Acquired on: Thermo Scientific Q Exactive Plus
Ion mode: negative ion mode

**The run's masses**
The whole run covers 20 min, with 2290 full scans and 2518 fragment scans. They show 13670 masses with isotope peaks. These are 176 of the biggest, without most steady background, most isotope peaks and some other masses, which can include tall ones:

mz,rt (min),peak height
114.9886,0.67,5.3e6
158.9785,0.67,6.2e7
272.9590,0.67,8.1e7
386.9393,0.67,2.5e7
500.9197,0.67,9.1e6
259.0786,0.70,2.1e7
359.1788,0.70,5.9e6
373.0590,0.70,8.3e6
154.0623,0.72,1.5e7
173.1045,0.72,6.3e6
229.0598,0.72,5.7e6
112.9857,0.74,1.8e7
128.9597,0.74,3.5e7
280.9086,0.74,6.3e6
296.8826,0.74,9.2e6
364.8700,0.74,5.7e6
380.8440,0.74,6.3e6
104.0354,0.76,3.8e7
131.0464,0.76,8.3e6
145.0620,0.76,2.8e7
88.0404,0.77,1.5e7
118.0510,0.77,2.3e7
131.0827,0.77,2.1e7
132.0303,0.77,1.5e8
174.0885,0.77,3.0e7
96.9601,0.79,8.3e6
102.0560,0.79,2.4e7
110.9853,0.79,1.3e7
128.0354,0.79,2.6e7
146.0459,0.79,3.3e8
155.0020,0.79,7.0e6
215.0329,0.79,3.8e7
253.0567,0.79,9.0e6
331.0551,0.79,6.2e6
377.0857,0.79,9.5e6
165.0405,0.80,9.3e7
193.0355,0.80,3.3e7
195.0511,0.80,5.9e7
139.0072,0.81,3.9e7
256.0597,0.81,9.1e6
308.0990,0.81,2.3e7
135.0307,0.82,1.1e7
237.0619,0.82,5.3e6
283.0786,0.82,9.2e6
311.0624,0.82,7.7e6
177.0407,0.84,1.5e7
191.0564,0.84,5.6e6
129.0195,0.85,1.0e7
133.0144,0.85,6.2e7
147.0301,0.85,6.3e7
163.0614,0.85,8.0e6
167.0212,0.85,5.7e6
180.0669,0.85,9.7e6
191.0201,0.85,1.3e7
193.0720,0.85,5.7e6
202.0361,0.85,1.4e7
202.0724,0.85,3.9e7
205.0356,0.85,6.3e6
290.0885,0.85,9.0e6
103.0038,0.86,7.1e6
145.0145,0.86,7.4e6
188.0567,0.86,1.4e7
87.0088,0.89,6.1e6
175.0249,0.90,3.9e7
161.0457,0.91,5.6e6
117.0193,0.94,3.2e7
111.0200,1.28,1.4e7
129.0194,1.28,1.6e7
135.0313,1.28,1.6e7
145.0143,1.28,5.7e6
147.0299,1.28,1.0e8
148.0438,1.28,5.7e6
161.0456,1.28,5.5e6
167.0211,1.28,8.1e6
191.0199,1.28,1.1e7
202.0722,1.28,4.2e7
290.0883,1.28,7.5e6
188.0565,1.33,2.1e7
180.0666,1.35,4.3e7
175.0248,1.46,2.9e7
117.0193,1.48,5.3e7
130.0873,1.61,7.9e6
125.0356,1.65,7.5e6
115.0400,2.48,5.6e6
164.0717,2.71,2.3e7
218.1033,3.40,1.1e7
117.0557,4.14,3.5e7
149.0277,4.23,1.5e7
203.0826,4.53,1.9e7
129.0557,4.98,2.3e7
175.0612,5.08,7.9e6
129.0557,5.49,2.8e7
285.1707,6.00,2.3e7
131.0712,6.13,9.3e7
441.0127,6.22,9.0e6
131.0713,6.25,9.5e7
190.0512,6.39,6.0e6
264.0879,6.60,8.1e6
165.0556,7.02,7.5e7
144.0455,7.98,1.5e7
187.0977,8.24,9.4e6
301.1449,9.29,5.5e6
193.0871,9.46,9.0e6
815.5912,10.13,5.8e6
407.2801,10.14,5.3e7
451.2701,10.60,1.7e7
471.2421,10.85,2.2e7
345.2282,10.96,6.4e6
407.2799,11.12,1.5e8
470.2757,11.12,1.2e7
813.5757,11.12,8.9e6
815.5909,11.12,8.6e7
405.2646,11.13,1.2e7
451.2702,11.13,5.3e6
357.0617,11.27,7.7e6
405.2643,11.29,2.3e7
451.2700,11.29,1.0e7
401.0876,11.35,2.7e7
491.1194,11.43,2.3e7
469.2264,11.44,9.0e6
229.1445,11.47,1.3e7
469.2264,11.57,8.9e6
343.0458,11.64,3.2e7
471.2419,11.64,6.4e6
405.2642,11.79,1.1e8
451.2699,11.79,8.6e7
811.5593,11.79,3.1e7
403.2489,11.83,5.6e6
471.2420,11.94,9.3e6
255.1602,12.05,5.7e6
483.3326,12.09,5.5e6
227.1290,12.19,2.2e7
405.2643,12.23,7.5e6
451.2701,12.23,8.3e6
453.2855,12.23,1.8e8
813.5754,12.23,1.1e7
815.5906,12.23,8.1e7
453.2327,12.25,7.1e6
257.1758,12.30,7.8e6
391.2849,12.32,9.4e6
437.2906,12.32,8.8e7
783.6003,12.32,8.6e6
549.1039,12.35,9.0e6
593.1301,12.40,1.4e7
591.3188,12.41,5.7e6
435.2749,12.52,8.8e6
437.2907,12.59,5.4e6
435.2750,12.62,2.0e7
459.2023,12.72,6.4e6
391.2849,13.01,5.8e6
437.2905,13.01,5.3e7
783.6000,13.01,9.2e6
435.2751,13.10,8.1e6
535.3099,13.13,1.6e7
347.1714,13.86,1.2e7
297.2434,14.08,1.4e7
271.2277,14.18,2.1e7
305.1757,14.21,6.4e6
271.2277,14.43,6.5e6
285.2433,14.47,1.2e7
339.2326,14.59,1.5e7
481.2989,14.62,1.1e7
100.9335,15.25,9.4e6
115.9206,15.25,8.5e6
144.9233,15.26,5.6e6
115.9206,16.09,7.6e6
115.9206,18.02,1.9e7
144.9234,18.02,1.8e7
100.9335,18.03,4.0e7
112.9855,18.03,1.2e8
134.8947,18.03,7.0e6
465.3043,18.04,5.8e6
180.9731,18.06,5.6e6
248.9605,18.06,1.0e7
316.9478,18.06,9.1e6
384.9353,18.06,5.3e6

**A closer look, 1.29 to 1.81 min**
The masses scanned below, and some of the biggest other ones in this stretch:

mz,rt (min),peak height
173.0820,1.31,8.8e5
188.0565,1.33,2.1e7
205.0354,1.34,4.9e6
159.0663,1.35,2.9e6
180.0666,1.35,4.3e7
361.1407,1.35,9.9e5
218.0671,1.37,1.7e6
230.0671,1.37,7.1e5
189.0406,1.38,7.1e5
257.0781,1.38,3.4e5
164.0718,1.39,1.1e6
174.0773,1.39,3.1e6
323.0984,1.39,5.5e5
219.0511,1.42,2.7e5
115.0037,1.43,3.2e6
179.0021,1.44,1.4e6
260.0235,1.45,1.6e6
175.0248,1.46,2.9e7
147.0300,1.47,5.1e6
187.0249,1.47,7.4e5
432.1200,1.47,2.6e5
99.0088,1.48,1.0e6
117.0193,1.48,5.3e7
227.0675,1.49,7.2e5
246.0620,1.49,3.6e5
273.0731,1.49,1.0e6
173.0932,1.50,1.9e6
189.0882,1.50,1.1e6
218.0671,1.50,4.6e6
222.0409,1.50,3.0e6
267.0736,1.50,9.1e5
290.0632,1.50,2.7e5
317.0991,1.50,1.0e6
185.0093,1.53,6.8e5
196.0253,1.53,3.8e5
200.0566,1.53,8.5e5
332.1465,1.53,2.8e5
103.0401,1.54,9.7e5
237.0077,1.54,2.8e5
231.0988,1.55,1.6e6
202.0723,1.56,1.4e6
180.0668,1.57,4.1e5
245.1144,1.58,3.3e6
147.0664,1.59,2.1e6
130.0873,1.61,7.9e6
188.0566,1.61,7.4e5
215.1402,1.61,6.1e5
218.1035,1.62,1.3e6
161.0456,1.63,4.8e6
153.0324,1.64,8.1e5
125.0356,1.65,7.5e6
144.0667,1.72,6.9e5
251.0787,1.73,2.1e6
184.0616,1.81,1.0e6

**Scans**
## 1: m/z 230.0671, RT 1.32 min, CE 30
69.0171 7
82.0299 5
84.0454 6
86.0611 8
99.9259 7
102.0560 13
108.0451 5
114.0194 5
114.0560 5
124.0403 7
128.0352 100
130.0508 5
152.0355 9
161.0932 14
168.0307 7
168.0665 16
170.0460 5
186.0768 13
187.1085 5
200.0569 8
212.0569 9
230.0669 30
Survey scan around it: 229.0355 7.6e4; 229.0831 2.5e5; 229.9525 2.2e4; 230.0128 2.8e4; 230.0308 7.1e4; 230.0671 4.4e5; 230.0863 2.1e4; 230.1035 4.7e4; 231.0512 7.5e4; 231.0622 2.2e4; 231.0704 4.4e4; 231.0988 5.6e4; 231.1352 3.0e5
Composition C9H12NO6-; not identified further. Class: Carboxylic acids and derivatives.
Peaks:
230.0669 C9H12NO6- (precursor)
212.0569 C9H10NO5- (loss of H2O)
200.0569 C8H10NO5- (loss of CH2O)
186.0768 C8H12NO4- (loss of CO2)
170.0460 C7H8NO4- (loss of C2H4O2)
168.0665 C8H10NO3- (loss of CH2O3)
168.0307 C7H6NO4- (loss of C2H6O2)
152.0355 C7H6NO3- (loss of C2H6O3)
130.0508 C5H8NO3-
128.0352 C5H6NO3-
124.0403 C6H6NO2-
114.0560 C5H8NO2-
114.0194 C4H4NO3-
108.0451 C6H6NO-
102.0560 C4H8NO2-
86.0611 C4H8NO-
84.0454 C4H6NO-
82.0299 C4H4NO-

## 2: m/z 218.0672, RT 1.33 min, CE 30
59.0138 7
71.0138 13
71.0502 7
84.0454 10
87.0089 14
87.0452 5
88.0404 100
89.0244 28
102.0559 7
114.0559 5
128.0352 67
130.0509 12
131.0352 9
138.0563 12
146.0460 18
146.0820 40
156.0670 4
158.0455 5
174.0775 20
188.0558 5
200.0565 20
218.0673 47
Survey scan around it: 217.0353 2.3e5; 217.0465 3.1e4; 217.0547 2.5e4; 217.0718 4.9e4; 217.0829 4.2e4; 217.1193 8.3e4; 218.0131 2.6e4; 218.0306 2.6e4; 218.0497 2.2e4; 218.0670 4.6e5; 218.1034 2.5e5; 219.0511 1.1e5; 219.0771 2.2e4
Composition C8H12NO6-; not identified further. Class: Carboxylic acids and derivatives.
Peaks:
218.0673 C8H12NO6- (precursor)
200.0565 C8H10NO5- (loss of H2O)
188.0558 C7H10NO5- (loss of CH2O)
174.0775 C7H12NO4- (loss of CO2)
158.0455 C6H8NO4- (loss of C2H4O2)
156.0670 C7H10NO3- (loss of CH2O3)
146.0820 C6H12NO3- (loss of C2O3)
146.0460 C5H8NO4- (loss of C3H4O2)
138.0563 C7H8NO2- (loss of CH4O4)
131.0352 C5H7O4- (loss of C3H5NO2)
130.0509 C5H8NO3- (loss of C3H4O3)
128.0352 C5H6NO3- (loss of C3H6O3)
114.0559 C5H8NO2-
102.0559 C4H8NO2-
89.0244 C3H5O3-
88.0404 C3H6NO2-
87.0452 C4H7O2-
87.0089 C3H3O3-
84.0454 C4H6NO-
71.0502 C4H7O-
71.0138 C3H3O2-
59.0138 C2H3O2-

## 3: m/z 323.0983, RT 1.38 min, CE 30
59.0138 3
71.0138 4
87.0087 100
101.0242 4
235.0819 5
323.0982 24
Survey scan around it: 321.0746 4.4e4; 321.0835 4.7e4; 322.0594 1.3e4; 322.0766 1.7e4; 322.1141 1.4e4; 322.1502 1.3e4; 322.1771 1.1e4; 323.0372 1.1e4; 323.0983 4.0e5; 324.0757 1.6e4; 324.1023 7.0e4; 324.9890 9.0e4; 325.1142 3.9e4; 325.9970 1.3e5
Composition C12H19O10-; not identified further.
Peaks:
323.0982 C12H19O10- (precursor)
235.0819 C9H15O7- (loss of C3H4O3)
87.0087 C3H3O3-

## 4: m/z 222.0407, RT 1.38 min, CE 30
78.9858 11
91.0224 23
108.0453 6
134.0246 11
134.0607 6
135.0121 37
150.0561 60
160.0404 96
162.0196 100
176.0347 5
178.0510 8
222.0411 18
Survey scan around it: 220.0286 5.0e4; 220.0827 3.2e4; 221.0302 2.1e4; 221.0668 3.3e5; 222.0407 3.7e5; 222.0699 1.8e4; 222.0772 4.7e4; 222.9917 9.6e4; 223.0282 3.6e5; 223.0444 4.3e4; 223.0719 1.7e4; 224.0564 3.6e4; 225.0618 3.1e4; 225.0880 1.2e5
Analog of Madurastatin B2 (O=C(NC(CO)C(=O)O)c1ccccc1O); mass difference -2.0157, -H2. That gives C10H9NO5 ([M-H]-). The formula is firmer than the structure.
Peaks:
222.0411 C10H8NO5- (precursor)
178.0510 C9H8NO3- (loss of CO2)
176.0347 C9H6NO3- (loss of CH2O2)
160.0404 C9H6NO2- (loss of CH2O3)
150.0561 C8H8NO2- (loss of C2O3)
134.0246 C7H4NO2- (loss of C3H4O3)

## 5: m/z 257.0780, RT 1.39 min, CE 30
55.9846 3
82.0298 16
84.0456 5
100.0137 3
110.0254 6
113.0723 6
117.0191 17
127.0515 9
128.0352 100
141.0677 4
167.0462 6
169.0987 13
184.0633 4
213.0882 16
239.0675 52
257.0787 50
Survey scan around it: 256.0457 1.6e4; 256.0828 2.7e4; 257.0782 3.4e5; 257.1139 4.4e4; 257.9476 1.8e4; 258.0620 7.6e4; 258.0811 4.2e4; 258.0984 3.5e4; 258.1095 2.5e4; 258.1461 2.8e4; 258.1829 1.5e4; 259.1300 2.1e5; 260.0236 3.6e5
Composition C10H13N2O6-; not identified further. Class: Carboxylic acids and derivatives.
Peaks:
257.0787 C10H13N2O6- (precursor)
239.0675 C10H11N2O5- (loss of H2O)
213.0882 C9H13N2O4- (loss of CO2)
169.0987 C8H13N2O2- (loss of C2O4)
167.0462 C7H7N2O3- (loss of C3H6O3)
128.0352 C5H6NO3-
127.0515 C5H7N2O2-
117.0191 C4H5O4-
113.0723 C5H9N2O-
110.0254 C5H4NO2-
84.0456 C4H6NO-
82.0298 C4H4NO-

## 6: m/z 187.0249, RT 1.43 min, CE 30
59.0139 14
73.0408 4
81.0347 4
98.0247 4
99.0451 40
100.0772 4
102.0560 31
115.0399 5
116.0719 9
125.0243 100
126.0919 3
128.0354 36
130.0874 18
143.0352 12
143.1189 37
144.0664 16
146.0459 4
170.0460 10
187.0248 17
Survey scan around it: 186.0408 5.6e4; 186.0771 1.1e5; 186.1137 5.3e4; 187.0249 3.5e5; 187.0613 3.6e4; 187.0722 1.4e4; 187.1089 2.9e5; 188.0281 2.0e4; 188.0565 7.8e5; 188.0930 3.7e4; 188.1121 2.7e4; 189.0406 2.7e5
Likely formula C7H8O6 ([M-H]-, ion C7H7O6-).
Peaks:
187.0248 C7H7O6- (precursor)
143.0352 C6H7O4- (loss of CO2)
125.0243 C6H5O3- (loss of CH2O3)
115.0399 C5H7O3- (loss of C2O3)
99.0451 C5H7O2- (loss of C2O4)
59.0139 C2H3O2-

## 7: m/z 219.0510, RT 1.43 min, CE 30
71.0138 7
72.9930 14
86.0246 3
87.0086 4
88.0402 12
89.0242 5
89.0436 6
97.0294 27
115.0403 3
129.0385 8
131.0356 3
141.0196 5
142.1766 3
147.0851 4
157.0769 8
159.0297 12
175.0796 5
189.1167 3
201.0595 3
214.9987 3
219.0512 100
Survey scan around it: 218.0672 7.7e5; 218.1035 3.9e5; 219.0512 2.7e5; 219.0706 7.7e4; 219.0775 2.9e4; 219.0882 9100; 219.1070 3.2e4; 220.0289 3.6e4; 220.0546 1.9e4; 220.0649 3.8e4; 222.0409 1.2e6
Composition C8H11O7-; not identified further.
Peaks:
219.0512 C8H11O7- (precursor)
159.0297 C6H7O5- (loss of C2H4O2)
141.0196 C6H5O4- (loss of C2H6O3)
131.0356 C5H7O4- (loss of C3H4O3)
115.0403 C5H7O3-
97.0294 C5H5O2-
89.0242 C3H5O3-
87.0086 C3H3O3-
72.9930 C2HO3-
71.0138 C3H3O2-

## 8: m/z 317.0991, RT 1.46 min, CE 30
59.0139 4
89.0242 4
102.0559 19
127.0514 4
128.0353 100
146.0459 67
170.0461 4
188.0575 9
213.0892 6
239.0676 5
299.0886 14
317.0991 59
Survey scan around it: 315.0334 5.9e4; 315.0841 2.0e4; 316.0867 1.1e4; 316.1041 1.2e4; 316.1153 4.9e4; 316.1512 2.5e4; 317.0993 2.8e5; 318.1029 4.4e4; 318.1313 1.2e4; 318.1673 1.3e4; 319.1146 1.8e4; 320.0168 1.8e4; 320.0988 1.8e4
Likely formula C12H18N2O8 ([M-H]-, ion C12H17N2O8-). Class: Carboxylic acids and derivatives.
Peaks:
317.0991 C12H17N2O8- (precursor)
299.0886 C12H15N2O7- (loss of H2O)
239.0676 C10H11N2O5- (loss of C2H6O3)
170.0461 C7H8NO4-
146.0459 C5H8NO4-
128.0353 C5H6NO3-
127.0514 C5H7N2O2-
102.0559 C4H8NO2-
59.0139 C2H3O2-
Ranked candidates for C12H18N2O8 [M-H]-:
CC(=O)NC(CCC(=O)NC(CCC(=O)O)C(=O)O)C(=O)O (in silico) (14%)
CC(=O)NC(CCC(=O)O)C(=O)NC(CCC(=O)O)C(=O)O (9%)
none of these (77%)

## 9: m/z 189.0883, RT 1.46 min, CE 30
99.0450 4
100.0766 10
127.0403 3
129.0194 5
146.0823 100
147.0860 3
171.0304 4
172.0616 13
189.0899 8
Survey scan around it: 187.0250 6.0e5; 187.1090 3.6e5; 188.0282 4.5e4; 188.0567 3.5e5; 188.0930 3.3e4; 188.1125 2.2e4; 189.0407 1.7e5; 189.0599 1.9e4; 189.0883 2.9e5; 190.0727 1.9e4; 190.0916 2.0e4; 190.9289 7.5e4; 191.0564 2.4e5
Likely formula C7H14N2O4 ([M-H]-, ion C7H13N2O4-). Class: Carboxylic acids and derivatives.
Peaks:
189.0899 C7H13N2O4- (precursor)
172.0616 C7H10NO4- (loss of NH3)
146.0823 C6H12NO3- (loss of HNCO)
129.0194 C5H5O4- (loss of C2H8N2)
100.0766 C5H10NO- (loss of C2H3NO3)

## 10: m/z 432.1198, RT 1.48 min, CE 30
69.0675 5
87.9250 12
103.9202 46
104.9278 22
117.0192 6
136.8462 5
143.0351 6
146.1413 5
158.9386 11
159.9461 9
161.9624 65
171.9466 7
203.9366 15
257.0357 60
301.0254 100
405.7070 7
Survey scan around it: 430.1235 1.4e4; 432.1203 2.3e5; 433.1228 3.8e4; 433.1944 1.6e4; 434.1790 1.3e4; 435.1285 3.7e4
No confident formula. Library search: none.

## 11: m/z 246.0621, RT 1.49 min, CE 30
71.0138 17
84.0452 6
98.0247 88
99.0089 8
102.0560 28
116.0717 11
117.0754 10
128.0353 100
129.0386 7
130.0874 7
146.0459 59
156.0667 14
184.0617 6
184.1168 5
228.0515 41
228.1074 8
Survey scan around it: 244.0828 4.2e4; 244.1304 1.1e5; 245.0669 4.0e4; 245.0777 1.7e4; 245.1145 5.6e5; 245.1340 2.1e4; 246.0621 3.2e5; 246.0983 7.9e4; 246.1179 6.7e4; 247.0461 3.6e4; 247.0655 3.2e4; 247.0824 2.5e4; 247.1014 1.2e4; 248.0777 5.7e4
Composition C9H12NO7-; not identified further. Class: Carboxylic acids and derivatives.
Peaks:
228.0515 C9H10NO6- (loss of H2O)
184.0617 C8H10NO4- (loss of CH2O3)
156.0667 C7H10NO3- (loss of C2H2O4)
146.0459 C5H8NO4-
130.0874 C6H12NO2-
128.0353 C5H6NO3-
116.0717 C5H10NO2-
102.0560 C4H8NO2-
99.0089 C4H3O3-
98.0247 C4H4NO2-
84.0452 C4H6NO-
71.0138 C3H3O2-

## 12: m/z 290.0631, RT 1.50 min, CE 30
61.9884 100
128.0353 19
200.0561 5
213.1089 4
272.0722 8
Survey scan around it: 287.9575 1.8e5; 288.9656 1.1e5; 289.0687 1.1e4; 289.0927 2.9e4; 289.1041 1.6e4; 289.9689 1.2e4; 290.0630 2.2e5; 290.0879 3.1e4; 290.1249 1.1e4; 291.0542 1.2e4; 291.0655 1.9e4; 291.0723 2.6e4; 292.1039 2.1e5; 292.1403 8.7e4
Level 4: C9H12N3O8-.
Peaks:
200.0561 C8H10NO5- (loss of CH2N2O3)
128.0353 C5H6NO3-

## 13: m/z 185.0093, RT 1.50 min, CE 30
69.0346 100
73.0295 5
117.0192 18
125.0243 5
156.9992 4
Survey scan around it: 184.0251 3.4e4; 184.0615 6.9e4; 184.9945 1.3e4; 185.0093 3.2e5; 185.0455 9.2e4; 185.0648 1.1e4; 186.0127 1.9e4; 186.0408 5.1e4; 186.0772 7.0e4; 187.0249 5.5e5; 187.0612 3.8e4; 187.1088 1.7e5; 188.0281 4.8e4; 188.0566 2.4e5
Likely formula C7H6O6 ([M-H]-, ion C7H5O6-).
Peaks:
69.0346 C4H5O-
Ranked candidates for C7H6O6 [M-H]-:
3-Fumarylpyruvic acid, O=C(O)C=CC(=O)CC(=O)C(=O)O (22%)
2-hydroxy-3-(3-oxoprop-1-enyl)but-2-enedioic acid, O=CC=CC(C(=O)O)=C(O)C(=O)O (5%)
3-Carboxy-cis,cis-muconic acid, O=C(O)C=CC(=CC(=O)O)C(=O)O (4%)
1,5-dioxonane-2,4,6,9-tetrone, O=C1CCC(=O)OC(=O)CC(=O)O1 (4%)
none of these (65%)

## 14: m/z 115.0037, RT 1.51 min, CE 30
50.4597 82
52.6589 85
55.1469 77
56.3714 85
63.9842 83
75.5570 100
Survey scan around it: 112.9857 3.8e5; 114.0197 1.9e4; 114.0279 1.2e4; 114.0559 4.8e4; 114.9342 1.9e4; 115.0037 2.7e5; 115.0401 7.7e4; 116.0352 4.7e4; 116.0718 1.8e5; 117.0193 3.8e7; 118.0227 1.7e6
Composition C4H3O4-; not identified further. A better scan would help confirm this. Some main peaks are unassigned, so the spectrum may be mixed.

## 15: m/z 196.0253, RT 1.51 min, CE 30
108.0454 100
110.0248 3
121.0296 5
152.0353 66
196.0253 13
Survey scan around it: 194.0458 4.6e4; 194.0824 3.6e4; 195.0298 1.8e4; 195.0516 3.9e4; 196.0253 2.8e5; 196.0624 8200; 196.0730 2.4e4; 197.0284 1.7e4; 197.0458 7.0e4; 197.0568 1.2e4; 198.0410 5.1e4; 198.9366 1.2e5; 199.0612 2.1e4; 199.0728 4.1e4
Likely formula C8H7NO5 ([M-H]-, ion C8H6NO5-).
Peaks:
196.0253 C8H6NO5- (precursor)
152.0353 C7H6NO3- (loss of CO2)
121.0296 C7H5O2- (loss of CHNO3)
108.0454 C6H6NO- (loss of C2O4)
Ranked candidates for C8H7NO5 [M-H]-:
Ichiba acid, Cc1ncc(C(=O)O)c(C(=O)O)c1O (22%)
none of these (78%)

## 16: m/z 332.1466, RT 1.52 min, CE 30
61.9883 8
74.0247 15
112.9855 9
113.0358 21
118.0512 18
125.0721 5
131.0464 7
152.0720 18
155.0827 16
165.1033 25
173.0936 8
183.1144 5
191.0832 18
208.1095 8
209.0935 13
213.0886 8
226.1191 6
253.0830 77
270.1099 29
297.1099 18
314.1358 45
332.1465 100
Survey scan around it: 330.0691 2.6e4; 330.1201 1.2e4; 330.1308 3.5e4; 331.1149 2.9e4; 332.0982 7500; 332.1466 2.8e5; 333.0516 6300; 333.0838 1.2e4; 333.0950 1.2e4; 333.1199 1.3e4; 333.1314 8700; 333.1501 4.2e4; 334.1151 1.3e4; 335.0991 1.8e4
Composition C13H22N3O7-; not identified further. Class: Polypeptides.
Peaks:
332.1465 C13H22N3O7- (precursor)
314.1358 C13H20N3O6- (loss of H2O)
297.1099 C13H17N2O6- (loss of H2O + NH3)
270.1099 C11H16N3O5- (loss of C2H6O2)
253.0830 C11H13N2O5-
226.1191 C10H16N3O3-
213.0886 C9H13N2O4-
209.0935 C10H13N2O3-
208.1095 C10H14N3O2-
191.0832 C10H11N2O2-
183.1144 C9H15N2O2-
173.0936 C7H13N2O3-
165.1033 C9H13N2O-
155.0827 C7H11N2O2-
152.0720 C8H10NO2-
131.0464 C4H7N2O3-
125.0721 C6H9N2O-
118.0512 C4H8NO3-
113.0358 C4H5N2O2-
74.0247 C2H4NO2-

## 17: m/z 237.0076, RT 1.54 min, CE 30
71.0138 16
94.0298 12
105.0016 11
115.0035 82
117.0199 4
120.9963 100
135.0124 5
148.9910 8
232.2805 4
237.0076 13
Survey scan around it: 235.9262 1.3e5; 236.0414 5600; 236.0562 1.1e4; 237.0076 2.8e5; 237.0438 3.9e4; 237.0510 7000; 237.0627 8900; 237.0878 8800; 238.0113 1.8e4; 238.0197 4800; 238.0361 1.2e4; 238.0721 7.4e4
Composition C7H9O7S-; not identified further.
Peaks:
237.0076 C7H9O7S- (precursor)
148.9910 C4H5O4S- (loss of C3H4O3)
135.0124 C4H7O3S-
120.9963 C3H5O3S-
117.0199 C4H5O4-
115.0035 C4H3O4-
105.0016 C3H5O2S-
71.0138 C3H3O2-

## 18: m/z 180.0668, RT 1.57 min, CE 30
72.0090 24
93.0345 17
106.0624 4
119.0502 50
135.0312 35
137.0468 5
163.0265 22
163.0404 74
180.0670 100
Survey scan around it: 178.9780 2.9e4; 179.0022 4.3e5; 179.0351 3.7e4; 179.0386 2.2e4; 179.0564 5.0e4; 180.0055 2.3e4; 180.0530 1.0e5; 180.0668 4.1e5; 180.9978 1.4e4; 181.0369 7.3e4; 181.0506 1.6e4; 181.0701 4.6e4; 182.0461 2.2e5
Tentatively Tyrosine, NC(Cc1ccc(O)cc1)C(=O)O (C9H11NO3, [M-H]-). Class: Carboxylic acids and derivatives.
Peaks:
180.0670 C9H10NO3- (precursor)
163.0404 C9H7O3- (loss of NH3)
119.0502 C8H7O- (loss of CH3NO2)
93.0345 C6H5O- (loss of C3H5NO2)
72.0090 C2H2NO2-
Ranked candidates for C9H11NO3 [M-H]-:
Tyrosine, NC(Cc1ccc(O)cc1)C(=O)O (62%)
2-amino-3-(5-oxocyclohexa-1,3-dien-1-yl)propanoic acid, NC(CC1=CC=CC(=O)C1)C(=O)O (19%)
o-Tyrosine, NC(Cc1ccccc1O)C(=O)O (3%)
none of these (16%)

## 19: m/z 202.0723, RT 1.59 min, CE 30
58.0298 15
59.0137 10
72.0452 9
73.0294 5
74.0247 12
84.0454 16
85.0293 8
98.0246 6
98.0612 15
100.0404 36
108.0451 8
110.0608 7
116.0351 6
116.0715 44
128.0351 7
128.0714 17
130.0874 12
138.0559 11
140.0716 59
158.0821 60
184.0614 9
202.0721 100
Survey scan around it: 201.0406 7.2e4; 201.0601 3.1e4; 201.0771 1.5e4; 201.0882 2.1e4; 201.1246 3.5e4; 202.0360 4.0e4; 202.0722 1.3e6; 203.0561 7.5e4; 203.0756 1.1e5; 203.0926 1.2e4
Composition C8H12NO5-; not identified further.
Peaks:
202.0721 C8H12NO5- (precursor)
184.0614 C8H10NO4- (loss of H2O)
158.0821 C7H12NO3- (loss of CO2)
140.0716 C7H10NO2- (loss of CH2O3)
138.0559 C7H8NO2- (loss of CH2O2 + H2O)
130.0874 C6H12NO2- (loss of C2O3)
128.0714 C6H10NO2- (loss of C2H2O3)
128.0351 C5H6NO3- (loss of C3H6O2)
116.0715 C5H10NO2- (loss of C3H2O3)
116.0351 C4H6NO3- (loss of C4H6O2)
110.0608 C6H8NO- (loss of C2H4O4)
108.0451 C6H6NO- (loss of C2H6O4)
100.0404 C4H6NO2-
98.0612 C5H8NO-
98.0246 C4H4NO2-
85.0293 C4H5O2-
84.0454 C4H6NO-
74.0247 C2H4NO2-
73.0294 C3H5O2-
72.0452 C3H6NO-
59.0137 C2H3O2-
58.0298 C2H4NO-

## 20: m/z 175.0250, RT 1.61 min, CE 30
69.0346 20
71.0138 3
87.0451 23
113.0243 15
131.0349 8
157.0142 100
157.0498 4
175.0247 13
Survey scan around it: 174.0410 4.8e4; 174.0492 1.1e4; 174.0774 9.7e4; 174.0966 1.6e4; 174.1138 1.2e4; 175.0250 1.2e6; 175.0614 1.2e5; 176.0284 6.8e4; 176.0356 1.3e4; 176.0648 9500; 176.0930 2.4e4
[M-H]-, C6H8O6, O=C(O)CC(CC(=O)O)C(=O)O, Tricarballylic acid [level 2] Regioisomers cannot be ruled out by MS2. Belongs to Organic acids and derivatives > Carboxylic acids and derivatives.
Peaks:
175.0247 C6H7O6- (precursor)
157.0142 C6H5O5- (loss of H2O)
131.0349 C5H7O4- (loss of CO2)
113.0243 C5H5O3- (loss of CH2O3)
87.0451 C4H7O2- (loss of C2O4)
71.0138 C3H3O2-
69.0346 C4H5O-

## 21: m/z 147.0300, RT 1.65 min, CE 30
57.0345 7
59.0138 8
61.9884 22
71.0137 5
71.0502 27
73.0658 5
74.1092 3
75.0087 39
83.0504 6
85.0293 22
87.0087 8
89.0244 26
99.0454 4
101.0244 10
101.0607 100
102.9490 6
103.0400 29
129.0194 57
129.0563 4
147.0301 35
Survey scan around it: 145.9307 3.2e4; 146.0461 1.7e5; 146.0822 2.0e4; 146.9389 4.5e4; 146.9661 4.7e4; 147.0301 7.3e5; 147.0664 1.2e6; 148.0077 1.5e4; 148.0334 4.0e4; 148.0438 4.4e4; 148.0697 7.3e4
Composition C5H7O5-; not identified further. The spectrum may be mixed.
Peaks:
147.0301 C5H7O5- (precursor)
129.0194 C5H5O4- (loss of H2O)
103.0400 C4H7O3- (loss of CO2)
101.0244 C4H5O3- (loss of CH2O2)
89.0244 C3H5O3- (loss of C2H2O2)
87.0087 C3H3O3- (loss of C2H4O2)
85.0293 C4H5O2- (loss of CH2O3)
75.0087 C2H3O3- (loss of C3H4O2)
71.0137 C3H3O2- (loss of C2H4O3)
59.0138 C2H3O2- (loss of C3H4O3)
57.0345 C3H5O- (loss of C2H2O4)

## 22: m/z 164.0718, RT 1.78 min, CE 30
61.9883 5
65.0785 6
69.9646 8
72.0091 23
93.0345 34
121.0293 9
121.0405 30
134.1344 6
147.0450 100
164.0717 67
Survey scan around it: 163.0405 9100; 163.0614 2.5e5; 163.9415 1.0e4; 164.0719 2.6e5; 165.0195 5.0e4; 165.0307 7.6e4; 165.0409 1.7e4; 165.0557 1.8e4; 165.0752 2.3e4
Likely Phenylalanine, NC(Cc1ccccc1)C(=O)O or a close isomer (C9H11NO2, [M-H]-). Class: Carboxylic acids and derivatives.
Peaks:
164.0717 C9H10NO2- (precursor)
147.0450 C9H7O2- (loss of NH3)
121.0293 C7H5O2- (loss of C2H5N)
93.0345 C6H5O- (loss of C3H5NO)
72.0091 C2H2NO2- (loss of C7H8)
Ranked candidates for C9H11NO2 [M-H]-:
Phenylalanine, NC(Cc1ccccc1)C(=O)O (41%)
none of these (59%)

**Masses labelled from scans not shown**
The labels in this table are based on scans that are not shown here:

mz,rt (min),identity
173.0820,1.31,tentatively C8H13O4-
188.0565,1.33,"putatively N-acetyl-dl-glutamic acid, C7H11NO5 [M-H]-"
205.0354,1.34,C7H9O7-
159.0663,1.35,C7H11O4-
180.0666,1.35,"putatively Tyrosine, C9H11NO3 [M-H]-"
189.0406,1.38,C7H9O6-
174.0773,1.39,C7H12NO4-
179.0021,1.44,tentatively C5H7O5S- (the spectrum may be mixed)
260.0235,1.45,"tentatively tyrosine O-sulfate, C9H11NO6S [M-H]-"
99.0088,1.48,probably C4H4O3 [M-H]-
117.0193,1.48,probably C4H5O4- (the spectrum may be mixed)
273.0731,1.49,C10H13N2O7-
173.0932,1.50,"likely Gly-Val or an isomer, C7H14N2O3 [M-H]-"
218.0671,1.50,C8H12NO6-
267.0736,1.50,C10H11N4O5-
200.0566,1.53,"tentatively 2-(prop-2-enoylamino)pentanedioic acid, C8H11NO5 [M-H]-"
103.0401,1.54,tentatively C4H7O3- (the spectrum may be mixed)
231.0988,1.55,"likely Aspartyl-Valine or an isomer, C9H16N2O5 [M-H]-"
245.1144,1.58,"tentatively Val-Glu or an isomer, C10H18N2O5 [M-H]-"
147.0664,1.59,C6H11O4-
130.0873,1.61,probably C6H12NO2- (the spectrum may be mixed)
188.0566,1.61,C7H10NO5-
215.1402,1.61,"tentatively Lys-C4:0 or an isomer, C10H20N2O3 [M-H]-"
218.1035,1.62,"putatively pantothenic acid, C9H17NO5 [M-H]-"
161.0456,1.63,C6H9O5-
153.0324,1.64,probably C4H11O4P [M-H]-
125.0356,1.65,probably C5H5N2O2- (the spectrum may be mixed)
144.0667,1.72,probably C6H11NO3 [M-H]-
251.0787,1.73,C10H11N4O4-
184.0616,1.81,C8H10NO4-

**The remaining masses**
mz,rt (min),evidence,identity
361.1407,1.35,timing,probably [2M-H]- of the molecule that gives 180.0666 (putatively Tyrosine)
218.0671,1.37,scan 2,C8H12NO6-
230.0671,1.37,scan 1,C9H12NO6-
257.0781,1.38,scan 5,C10H13N2O6-
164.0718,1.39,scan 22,"likely Phenylalanine or an isomer, C9H11NO2 [M-H]-"
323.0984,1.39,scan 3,C12H19O10-
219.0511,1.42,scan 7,C8H11O7-
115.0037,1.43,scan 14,probably C4H3O4- (the spectrum may be mixed)
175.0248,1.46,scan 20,"putatively Tricarballylic acid, C6H8O6 [M-H]-"
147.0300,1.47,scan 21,C5H7O5- (the spectrum may be mixed)
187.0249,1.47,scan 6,probably C7H8O6 [M-H]-
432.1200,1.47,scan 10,unknown
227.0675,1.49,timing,probably [M+NO3]- of the molecule that gives 164.0718 (likely Phenylalanine or an isomer)
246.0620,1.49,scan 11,C9H12NO7-
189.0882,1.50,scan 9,probably C7H14N2O4 [M-H]-
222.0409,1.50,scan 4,probably C10H9NO5 [M-H]-
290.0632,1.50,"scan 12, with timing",probably [M+NO3]- of the molecule that gives 273.0731 (C9H12N2O5)
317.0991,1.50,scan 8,probably C12H18N2O8 [M-H]-
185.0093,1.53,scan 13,probably C7H6O6 [M-H]-
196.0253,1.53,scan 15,probably C8H7NO5 [M-H]-
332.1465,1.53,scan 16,C13H22N3O7-
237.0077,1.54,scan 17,C7H9O7S-
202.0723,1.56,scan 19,C8H12NO5-
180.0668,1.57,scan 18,"tentatively Tyrosine, C9H11NO3 [M-H]-"

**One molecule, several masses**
- At 1.35 min, 2 masses probably come from one molecule, putatively Tyrosine (C9H11NO3): 180.0666 [M-H]- and 361.1407 [2M-H]-.
- At 1.39 min, 2 masses probably come from one molecule, likely Phenylalanine or an isomer (C9H11NO2): 164.0718 [M-H]- and 227.0675 [M+NO3]-.
- At 1.49 min, 2 masses probably come from one molecule, C9H12N2O5: 273.0731 [M+HCOO]- and 290.0632 [M+NO3]-.